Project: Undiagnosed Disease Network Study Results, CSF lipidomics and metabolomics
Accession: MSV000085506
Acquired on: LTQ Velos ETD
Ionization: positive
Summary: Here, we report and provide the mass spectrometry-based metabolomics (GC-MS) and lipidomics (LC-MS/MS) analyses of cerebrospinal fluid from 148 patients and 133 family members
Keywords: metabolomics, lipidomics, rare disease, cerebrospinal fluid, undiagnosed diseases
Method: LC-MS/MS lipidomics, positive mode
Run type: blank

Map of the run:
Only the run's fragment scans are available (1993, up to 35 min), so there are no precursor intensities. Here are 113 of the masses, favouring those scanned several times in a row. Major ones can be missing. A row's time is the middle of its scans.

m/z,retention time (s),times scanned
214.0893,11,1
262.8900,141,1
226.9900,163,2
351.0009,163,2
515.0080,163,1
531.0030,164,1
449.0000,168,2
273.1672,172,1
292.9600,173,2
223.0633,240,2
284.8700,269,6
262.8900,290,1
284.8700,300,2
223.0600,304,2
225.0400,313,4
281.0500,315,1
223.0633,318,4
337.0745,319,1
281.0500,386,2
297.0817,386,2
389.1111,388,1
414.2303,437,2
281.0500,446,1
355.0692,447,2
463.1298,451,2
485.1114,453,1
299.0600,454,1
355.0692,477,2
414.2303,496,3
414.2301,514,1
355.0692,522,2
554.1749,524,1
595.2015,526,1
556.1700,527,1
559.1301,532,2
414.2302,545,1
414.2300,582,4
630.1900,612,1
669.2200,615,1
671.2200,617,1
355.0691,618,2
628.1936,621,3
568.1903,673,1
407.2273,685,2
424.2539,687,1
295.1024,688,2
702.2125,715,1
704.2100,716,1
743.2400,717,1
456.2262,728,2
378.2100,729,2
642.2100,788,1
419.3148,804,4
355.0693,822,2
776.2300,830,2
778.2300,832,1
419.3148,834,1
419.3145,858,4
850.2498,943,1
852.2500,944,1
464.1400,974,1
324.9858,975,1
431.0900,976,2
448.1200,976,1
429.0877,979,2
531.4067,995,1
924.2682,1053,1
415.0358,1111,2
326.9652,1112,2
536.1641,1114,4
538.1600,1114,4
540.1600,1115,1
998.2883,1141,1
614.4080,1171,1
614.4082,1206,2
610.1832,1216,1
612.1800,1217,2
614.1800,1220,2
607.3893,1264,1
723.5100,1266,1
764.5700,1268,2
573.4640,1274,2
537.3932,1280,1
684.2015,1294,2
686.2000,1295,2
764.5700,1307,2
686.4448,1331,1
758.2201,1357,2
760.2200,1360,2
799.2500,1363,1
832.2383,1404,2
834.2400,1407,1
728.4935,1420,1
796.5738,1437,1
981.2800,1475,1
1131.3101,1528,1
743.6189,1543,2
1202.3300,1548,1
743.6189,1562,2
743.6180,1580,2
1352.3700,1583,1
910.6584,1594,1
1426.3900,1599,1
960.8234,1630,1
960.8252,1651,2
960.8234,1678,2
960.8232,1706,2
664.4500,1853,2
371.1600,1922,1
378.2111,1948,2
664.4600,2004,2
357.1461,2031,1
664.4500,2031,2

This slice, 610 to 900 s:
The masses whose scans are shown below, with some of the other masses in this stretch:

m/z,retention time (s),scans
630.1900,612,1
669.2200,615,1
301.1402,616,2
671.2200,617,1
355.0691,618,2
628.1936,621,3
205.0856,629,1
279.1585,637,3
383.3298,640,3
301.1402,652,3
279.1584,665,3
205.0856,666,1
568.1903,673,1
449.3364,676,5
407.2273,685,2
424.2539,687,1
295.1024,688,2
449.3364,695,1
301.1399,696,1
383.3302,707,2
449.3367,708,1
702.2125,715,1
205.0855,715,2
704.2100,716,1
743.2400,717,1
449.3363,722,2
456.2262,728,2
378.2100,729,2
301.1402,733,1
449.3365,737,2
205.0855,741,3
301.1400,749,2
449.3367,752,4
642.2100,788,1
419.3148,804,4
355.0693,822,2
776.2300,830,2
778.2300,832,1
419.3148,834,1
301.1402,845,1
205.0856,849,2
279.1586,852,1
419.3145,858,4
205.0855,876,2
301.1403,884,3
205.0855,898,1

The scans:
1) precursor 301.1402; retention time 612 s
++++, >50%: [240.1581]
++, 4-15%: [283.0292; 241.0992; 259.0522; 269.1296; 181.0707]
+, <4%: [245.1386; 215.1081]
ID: The ion is C16H22NaO4+. This ion alone may not settle the call.

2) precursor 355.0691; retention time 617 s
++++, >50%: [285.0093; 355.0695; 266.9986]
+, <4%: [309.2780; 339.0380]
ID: Reads as siloxane background ion.

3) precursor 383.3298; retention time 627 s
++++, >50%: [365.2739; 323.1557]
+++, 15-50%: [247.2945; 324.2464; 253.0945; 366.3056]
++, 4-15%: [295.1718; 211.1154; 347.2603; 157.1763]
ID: Precursor loses NH3 to 366.3056. No formula scored well. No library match.

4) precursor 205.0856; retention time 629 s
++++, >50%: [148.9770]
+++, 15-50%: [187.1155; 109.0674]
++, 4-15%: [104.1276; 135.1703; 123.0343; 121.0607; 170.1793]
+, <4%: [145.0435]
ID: Best ion formula, uncertain: C12H13O3+. A better scan would help confirm this. Some main peaks are unassigned, so the spectrum may be mixed.

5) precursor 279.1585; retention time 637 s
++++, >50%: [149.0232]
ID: C16H23O4+; most likely C16H22O4 as [M+H]+. No structure assigned. Likely class: Benzene and substituted derivatives.
Structure candidates for C16H22O4 [M+H]+, most likely first: Diisobutyl phthalate, CC(C)COC(=O)c1ccccc1C(=O)OCC(C)C, p=0.26 | Dibutyl phthalate, CCCCOC(=O)c1ccccc1C(=O)OCCCC, p=0.05 | Octyl hydrogen phthalate, CCCCCCCCOC(=O)c1ccccc1C(=O)O, p=0.04 | not listed, p=0.65
Peaks: m/z 149.0232 C8H5O3+

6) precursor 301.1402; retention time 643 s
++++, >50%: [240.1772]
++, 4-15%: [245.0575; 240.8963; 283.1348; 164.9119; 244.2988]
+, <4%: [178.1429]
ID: The ion is C16H22NaO4+. This ion alone may not settle the call.

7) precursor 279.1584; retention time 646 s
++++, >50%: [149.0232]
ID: C16H23O4+; most likely C16H22O4 as [M+H]+. No structure assigned. Likely class: Benzene and substituted derivatives.
Structure candidates for C16H22O4 [M+H]+, most likely first: Diisobutyl phthalate, CC(C)COC(=O)c1ccccc1C(=O)OCC(C)C, p=0.26 | Dibutyl phthalate, CCCCOC(=O)c1ccccc1C(=O)OCCCC, p=0.06 | Octyl hydrogen phthalate, CCCCCCCCOC(=O)c1ccccc1C(=O)O, p=0.05 | not listed, p=0.63
Peaks: m/z 149.0232 C8H5O3+

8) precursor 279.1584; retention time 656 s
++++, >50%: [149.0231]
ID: C16H23O4+; most likely C16H22O4 as [M+H]+. No structure assigned. Likely class: Benzene and substituted derivatives.
Structure candidates for C16H22O4 [M+H]+, most likely first: Dibutyl phthalate, CCCCOC(=O)c1ccccc1C(=O)OCCCC, p=0.26 | Diisobutyl phthalate, CC(C)COC(=O)c1ccccc1C(=O)OCC(C)C, p=0.04 | Octyl hydrogen phthalate, CCCCCCCCOC(=O)c1ccccc1C(=O)O, p=0.04 | not listed, p=0.66
Peaks: m/z 149.0231 C8H5O3+

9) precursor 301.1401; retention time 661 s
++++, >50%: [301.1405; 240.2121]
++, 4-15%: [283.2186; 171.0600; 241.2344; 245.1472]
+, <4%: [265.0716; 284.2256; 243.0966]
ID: Best ion formula, uncertain: C16H22NaO4+. This ion alone may not settle the call.

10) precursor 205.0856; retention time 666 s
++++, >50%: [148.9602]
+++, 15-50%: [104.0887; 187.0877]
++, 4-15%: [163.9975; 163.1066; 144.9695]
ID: Best ion formula, uncertain: C12H13O3+. A better scan would help confirm this. Some main peaks are unassigned, so the spectrum may be mixed.

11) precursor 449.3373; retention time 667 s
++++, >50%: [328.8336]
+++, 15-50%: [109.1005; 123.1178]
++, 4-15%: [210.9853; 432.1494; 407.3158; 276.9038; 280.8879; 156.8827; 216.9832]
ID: Best ion formula, uncertain: C26H45N2O4+. A better scan would help confirm this.

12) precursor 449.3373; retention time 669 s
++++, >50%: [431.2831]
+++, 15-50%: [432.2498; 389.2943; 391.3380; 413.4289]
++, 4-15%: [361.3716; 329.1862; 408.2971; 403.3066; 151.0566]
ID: Best ion formula, uncertain: C26H45N2O4+. A better scan would help confirm this. Some main peaks are unassigned, so the spectrum may be mixed.

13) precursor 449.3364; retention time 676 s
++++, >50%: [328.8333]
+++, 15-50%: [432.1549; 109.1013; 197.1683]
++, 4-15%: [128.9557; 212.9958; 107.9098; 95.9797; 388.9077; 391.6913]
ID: Best ion formula, uncertain: C26H45N2O4+. A better scan would help confirm this.

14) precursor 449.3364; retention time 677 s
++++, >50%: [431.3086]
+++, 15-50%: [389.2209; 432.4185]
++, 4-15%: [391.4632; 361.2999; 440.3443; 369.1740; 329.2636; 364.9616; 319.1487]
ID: Best ion formula, uncertain: C26H45N2O4+. A better scan would help confirm this. Some main peaks are unassigned, so the spectrum may be mixed.

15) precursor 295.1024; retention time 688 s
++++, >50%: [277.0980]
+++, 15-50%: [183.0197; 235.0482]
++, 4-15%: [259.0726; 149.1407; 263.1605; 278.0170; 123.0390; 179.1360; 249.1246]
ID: Best ion formula, uncertain: C12H15N4O5+. Some main peaks are unassigned, so the spectrum may be mixed.

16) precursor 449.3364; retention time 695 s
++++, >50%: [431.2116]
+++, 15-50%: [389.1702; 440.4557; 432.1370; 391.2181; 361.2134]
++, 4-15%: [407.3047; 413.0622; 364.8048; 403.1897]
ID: Best ion formula, uncertain: C26H45N2O4+. A better scan would help confirm this. Some main peaks are unassigned, so the spectrum may be mixed.

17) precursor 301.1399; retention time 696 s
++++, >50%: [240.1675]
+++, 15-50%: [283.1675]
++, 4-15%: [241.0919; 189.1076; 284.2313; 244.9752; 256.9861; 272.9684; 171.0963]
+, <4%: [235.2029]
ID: The ion is C16H22NaO4+. This ion alone may not settle the call.

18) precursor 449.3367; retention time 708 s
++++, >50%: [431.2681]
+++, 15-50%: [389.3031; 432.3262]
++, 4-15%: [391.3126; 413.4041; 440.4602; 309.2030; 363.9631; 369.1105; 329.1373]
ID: Best ion formula, uncertain: C26H45N2O4+. A better scan would help confirm this. Some main peaks are unassigned, so the spectrum may be mixed.

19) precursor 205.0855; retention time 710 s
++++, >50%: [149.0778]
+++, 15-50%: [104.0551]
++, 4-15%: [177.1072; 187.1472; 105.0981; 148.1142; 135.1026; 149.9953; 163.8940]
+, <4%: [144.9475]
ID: Best ion formula, uncertain: C12H13O3+. A better scan would help confirm this. Some main peaks are unassigned, so the spectrum may be mixed.

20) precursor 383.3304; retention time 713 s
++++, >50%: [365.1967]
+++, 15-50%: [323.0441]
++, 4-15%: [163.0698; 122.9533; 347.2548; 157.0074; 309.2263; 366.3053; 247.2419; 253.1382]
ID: Precursor loses NH3 to 366.3053. No formula scored well. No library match.

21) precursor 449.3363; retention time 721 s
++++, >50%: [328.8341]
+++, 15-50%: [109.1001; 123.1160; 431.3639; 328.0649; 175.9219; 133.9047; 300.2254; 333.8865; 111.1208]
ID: Best ion formula, uncertain: C26H45N2O4+. A better scan would help confirm this.

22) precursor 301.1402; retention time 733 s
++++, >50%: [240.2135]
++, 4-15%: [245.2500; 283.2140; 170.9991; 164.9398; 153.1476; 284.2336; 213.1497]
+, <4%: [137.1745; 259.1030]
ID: The ion is C16H22NaO4+. This ion alone may not settle the call.

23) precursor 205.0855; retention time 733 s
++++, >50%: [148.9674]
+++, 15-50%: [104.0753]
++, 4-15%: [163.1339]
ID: Best ion formula, uncertain: C12H13O3+. A better scan would help confirm this. Some main peaks are unassigned, so the spectrum may be mixed.

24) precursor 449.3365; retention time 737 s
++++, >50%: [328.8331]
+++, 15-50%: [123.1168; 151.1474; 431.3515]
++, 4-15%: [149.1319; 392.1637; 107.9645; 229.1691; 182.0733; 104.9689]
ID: Best ion formula, uncertain: C26H45N2O4+. A better scan would help confirm this.

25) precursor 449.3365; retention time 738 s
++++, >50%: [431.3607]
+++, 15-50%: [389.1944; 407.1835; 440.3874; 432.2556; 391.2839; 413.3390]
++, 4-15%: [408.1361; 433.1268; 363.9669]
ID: Best ion formula, uncertain: C26H45N2O4+. A better scan would help confirm this. Some main peaks are unassigned, so the spectrum may be mixed.

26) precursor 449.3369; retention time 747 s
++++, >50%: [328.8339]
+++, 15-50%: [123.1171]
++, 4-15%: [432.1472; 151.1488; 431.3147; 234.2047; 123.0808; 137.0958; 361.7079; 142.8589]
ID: Best ion formula, uncertain: C26H45N2O4+. A better scan would help confirm this.

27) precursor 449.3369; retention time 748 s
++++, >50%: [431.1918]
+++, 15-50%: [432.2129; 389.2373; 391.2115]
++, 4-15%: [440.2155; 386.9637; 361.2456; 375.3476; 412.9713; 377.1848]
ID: Best ion formula, uncertain: C26H45N2O4+. A better scan would help confirm this. Some main peaks are unassigned, so the spectrum may be mixed.

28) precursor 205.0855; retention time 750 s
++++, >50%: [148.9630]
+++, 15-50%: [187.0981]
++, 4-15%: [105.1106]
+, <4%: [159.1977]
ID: Best ion formula, uncertain: C12H13O3+. A better scan would help confirm this. Some main peaks are unassigned, so the spectrum may be mixed.

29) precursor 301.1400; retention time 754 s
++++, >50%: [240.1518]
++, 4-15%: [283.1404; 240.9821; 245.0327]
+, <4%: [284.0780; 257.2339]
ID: Best ion formula, uncertain: C16H22NaO4+. A better scan would help confirm this.

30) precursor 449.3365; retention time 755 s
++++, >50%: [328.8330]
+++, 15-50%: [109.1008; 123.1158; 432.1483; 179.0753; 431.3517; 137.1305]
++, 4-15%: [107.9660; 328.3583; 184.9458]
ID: Best ion formula, uncertain: C26H45N2O4+. A better scan would help confirm this.

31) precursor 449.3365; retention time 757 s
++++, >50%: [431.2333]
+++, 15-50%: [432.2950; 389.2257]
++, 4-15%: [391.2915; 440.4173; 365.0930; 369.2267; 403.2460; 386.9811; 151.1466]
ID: Best ion formula, uncertain: C26H45N2O4+. A better scan would help confirm this. Some main peaks are unassigned, so the spectrum may be mixed.

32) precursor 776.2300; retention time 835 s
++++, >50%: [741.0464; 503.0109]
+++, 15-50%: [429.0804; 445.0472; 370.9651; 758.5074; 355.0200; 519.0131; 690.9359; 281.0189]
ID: Reads as siloxane background ion. A better scan would help confirm this.

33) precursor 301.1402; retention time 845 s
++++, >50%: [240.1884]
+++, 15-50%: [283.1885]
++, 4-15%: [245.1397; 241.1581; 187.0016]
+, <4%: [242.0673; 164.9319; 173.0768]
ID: The ion is C16H22NaO4+. This ion alone may not settle the call.

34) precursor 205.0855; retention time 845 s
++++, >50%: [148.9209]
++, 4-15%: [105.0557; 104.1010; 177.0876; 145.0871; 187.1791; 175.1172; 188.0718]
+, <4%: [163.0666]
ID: Best ion formula, uncertain: C12H13O3+. A better scan would help confirm this. Some main peaks are unassigned, so the spectrum may be mixed.

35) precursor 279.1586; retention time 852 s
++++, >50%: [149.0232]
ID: C16H23O4+; most likely C16H22O4 as [M+H]+. No structure assigned. Likely class: Benzene and substituted derivatives.
Structure candidates for C16H22O4 [M+H]+, most likely first: Dibutyl phthalate, CCCCOC(=O)c1ccccc1C(=O)OCCCC, p=0.26 | Diisobutyl phthalate, CC(C)COC(=O)c1ccccc1C(=O)OCC(C)C, p=0.07 | Octyl hydrogen phthalate, CCCCCCCCOC(=O)c1ccccc1C(=O)O, p=0.06 | not listed, p=0.61
Peaks: m/z 149.0232 C8H5O3+

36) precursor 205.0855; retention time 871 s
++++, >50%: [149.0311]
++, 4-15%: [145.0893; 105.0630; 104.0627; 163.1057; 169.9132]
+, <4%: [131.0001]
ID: The ion is C12H13O3+. A better scan would help confirm this. Some main peaks are unassigned, so the spectrum may be mixed.

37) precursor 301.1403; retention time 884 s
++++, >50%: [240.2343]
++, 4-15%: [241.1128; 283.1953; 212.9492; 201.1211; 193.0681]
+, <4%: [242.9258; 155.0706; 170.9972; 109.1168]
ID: The ion is C16H22NaO4+. This ion alone may not settle the call.

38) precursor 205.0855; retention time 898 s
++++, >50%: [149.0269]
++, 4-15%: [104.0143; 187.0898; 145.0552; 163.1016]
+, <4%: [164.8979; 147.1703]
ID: Best ion formula, uncertain: C12H13O3+. A better scan would help confirm this. Some main peaks are unassigned, so the spectrum may be mixed.

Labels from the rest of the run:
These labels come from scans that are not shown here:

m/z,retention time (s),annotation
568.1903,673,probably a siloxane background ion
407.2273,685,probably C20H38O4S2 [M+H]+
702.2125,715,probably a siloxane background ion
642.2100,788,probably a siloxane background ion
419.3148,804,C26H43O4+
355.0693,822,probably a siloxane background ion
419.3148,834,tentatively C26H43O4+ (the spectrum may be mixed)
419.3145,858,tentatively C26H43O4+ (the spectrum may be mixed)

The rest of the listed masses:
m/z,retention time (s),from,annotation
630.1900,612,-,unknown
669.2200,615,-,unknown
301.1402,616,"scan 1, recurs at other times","probably C16H22NaO4+ (perhaps background, or a peak's tail)"
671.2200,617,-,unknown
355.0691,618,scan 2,probably a siloxane background ion
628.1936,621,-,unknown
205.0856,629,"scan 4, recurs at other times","tentatively C12H13O3+ (the spectrum may be mixed) (perhaps background, or a peak's tail)"
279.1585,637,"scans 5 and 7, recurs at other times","probably C16H22O4 [M+H]+ (perhaps background, or a peak's tail)"
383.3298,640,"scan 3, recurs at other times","unknown (perhaps background, or a peak's tail)"
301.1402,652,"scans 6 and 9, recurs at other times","probably C16H22NaO4+ (perhaps background, or a peak's tail)"
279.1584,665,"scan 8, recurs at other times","probably C16H22O4 [M+H]+ (perhaps background, or a peak's tail)"
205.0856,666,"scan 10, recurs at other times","tentatively C12H13O3+ (the spectrum may be mixed) (perhaps background, or a peak's tail)"
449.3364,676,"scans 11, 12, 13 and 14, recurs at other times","tentatively C26H45N2O4+ (perhaps background, or a peak's tail)"
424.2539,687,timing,probably [M+NH4]+ of the molecule that gives 407.2273 (C20H38O4S2)
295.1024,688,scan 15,tentatively C12H15N4O5+ (the spectrum may be mixed)
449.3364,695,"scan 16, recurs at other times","tentatively C26H45N2O4+ (the spectrum may be mixed) (perhaps background, or a peak's tail)"
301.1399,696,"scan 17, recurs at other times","probably C16H22NaO4+ (perhaps background, or a peak's tail)"
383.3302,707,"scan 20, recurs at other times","unknown (perhaps background, or a peak's tail)"
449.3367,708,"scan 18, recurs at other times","tentatively C26H45N2O4+ (the spectrum may be mixed) (perhaps background, or a peak's tail)"
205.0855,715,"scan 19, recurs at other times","tentatively C12H13O3+ (the spectrum may be mixed) (perhaps background, or a peak's tail)"
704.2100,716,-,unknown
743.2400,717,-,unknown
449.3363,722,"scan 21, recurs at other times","tentatively C26H45N2O4+ (perhaps background, or a peak's tail)"
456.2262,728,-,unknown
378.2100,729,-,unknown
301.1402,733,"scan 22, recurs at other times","probably C16H22NaO4+ (perhaps background, or a peak's tail)"
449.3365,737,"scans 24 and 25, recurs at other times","tentatively C26H45N2O4+ (perhaps background, or a peak's tail)"
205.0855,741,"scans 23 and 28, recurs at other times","tentatively C12H13O3+ (the spectrum may be mixed) (perhaps background, or a peak's tail)"
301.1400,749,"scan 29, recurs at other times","tentatively C16H22NaO4+ (perhaps background, or a peak's tail)"
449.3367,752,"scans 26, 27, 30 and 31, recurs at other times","tentatively C26H45N2O4+ (perhaps background, or a peak's tail)"
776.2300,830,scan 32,probably a siloxane background ion
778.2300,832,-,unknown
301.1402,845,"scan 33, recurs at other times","probably C16H22NaO4+ (perhaps background, or a peak's tail)"
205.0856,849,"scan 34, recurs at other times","tentatively C12H13O3+ (the spectrum may be mixed) (perhaps background, or a peak's tail)"
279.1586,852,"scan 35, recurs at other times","probably C16H22O4 [M+H]+ (perhaps background, or a peak's tail)"
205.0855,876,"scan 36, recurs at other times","probably C12H13O3+ (the spectrum may be mixed) (perhaps background, or a peak's tail)"
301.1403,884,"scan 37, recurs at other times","probably C16H22NaO4+ (perhaps background, or a peak's tail)"
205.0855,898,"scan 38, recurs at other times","tentatively C12H13O3+ (the spectrum may be mixed) (perhaps background, or a peak's tail)"

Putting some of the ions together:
- At 685 s, 2 masses probably come from one molecule, C20H38O4S2: 407.2273 [M+H]+ and 424.2539 [M+NH4]+.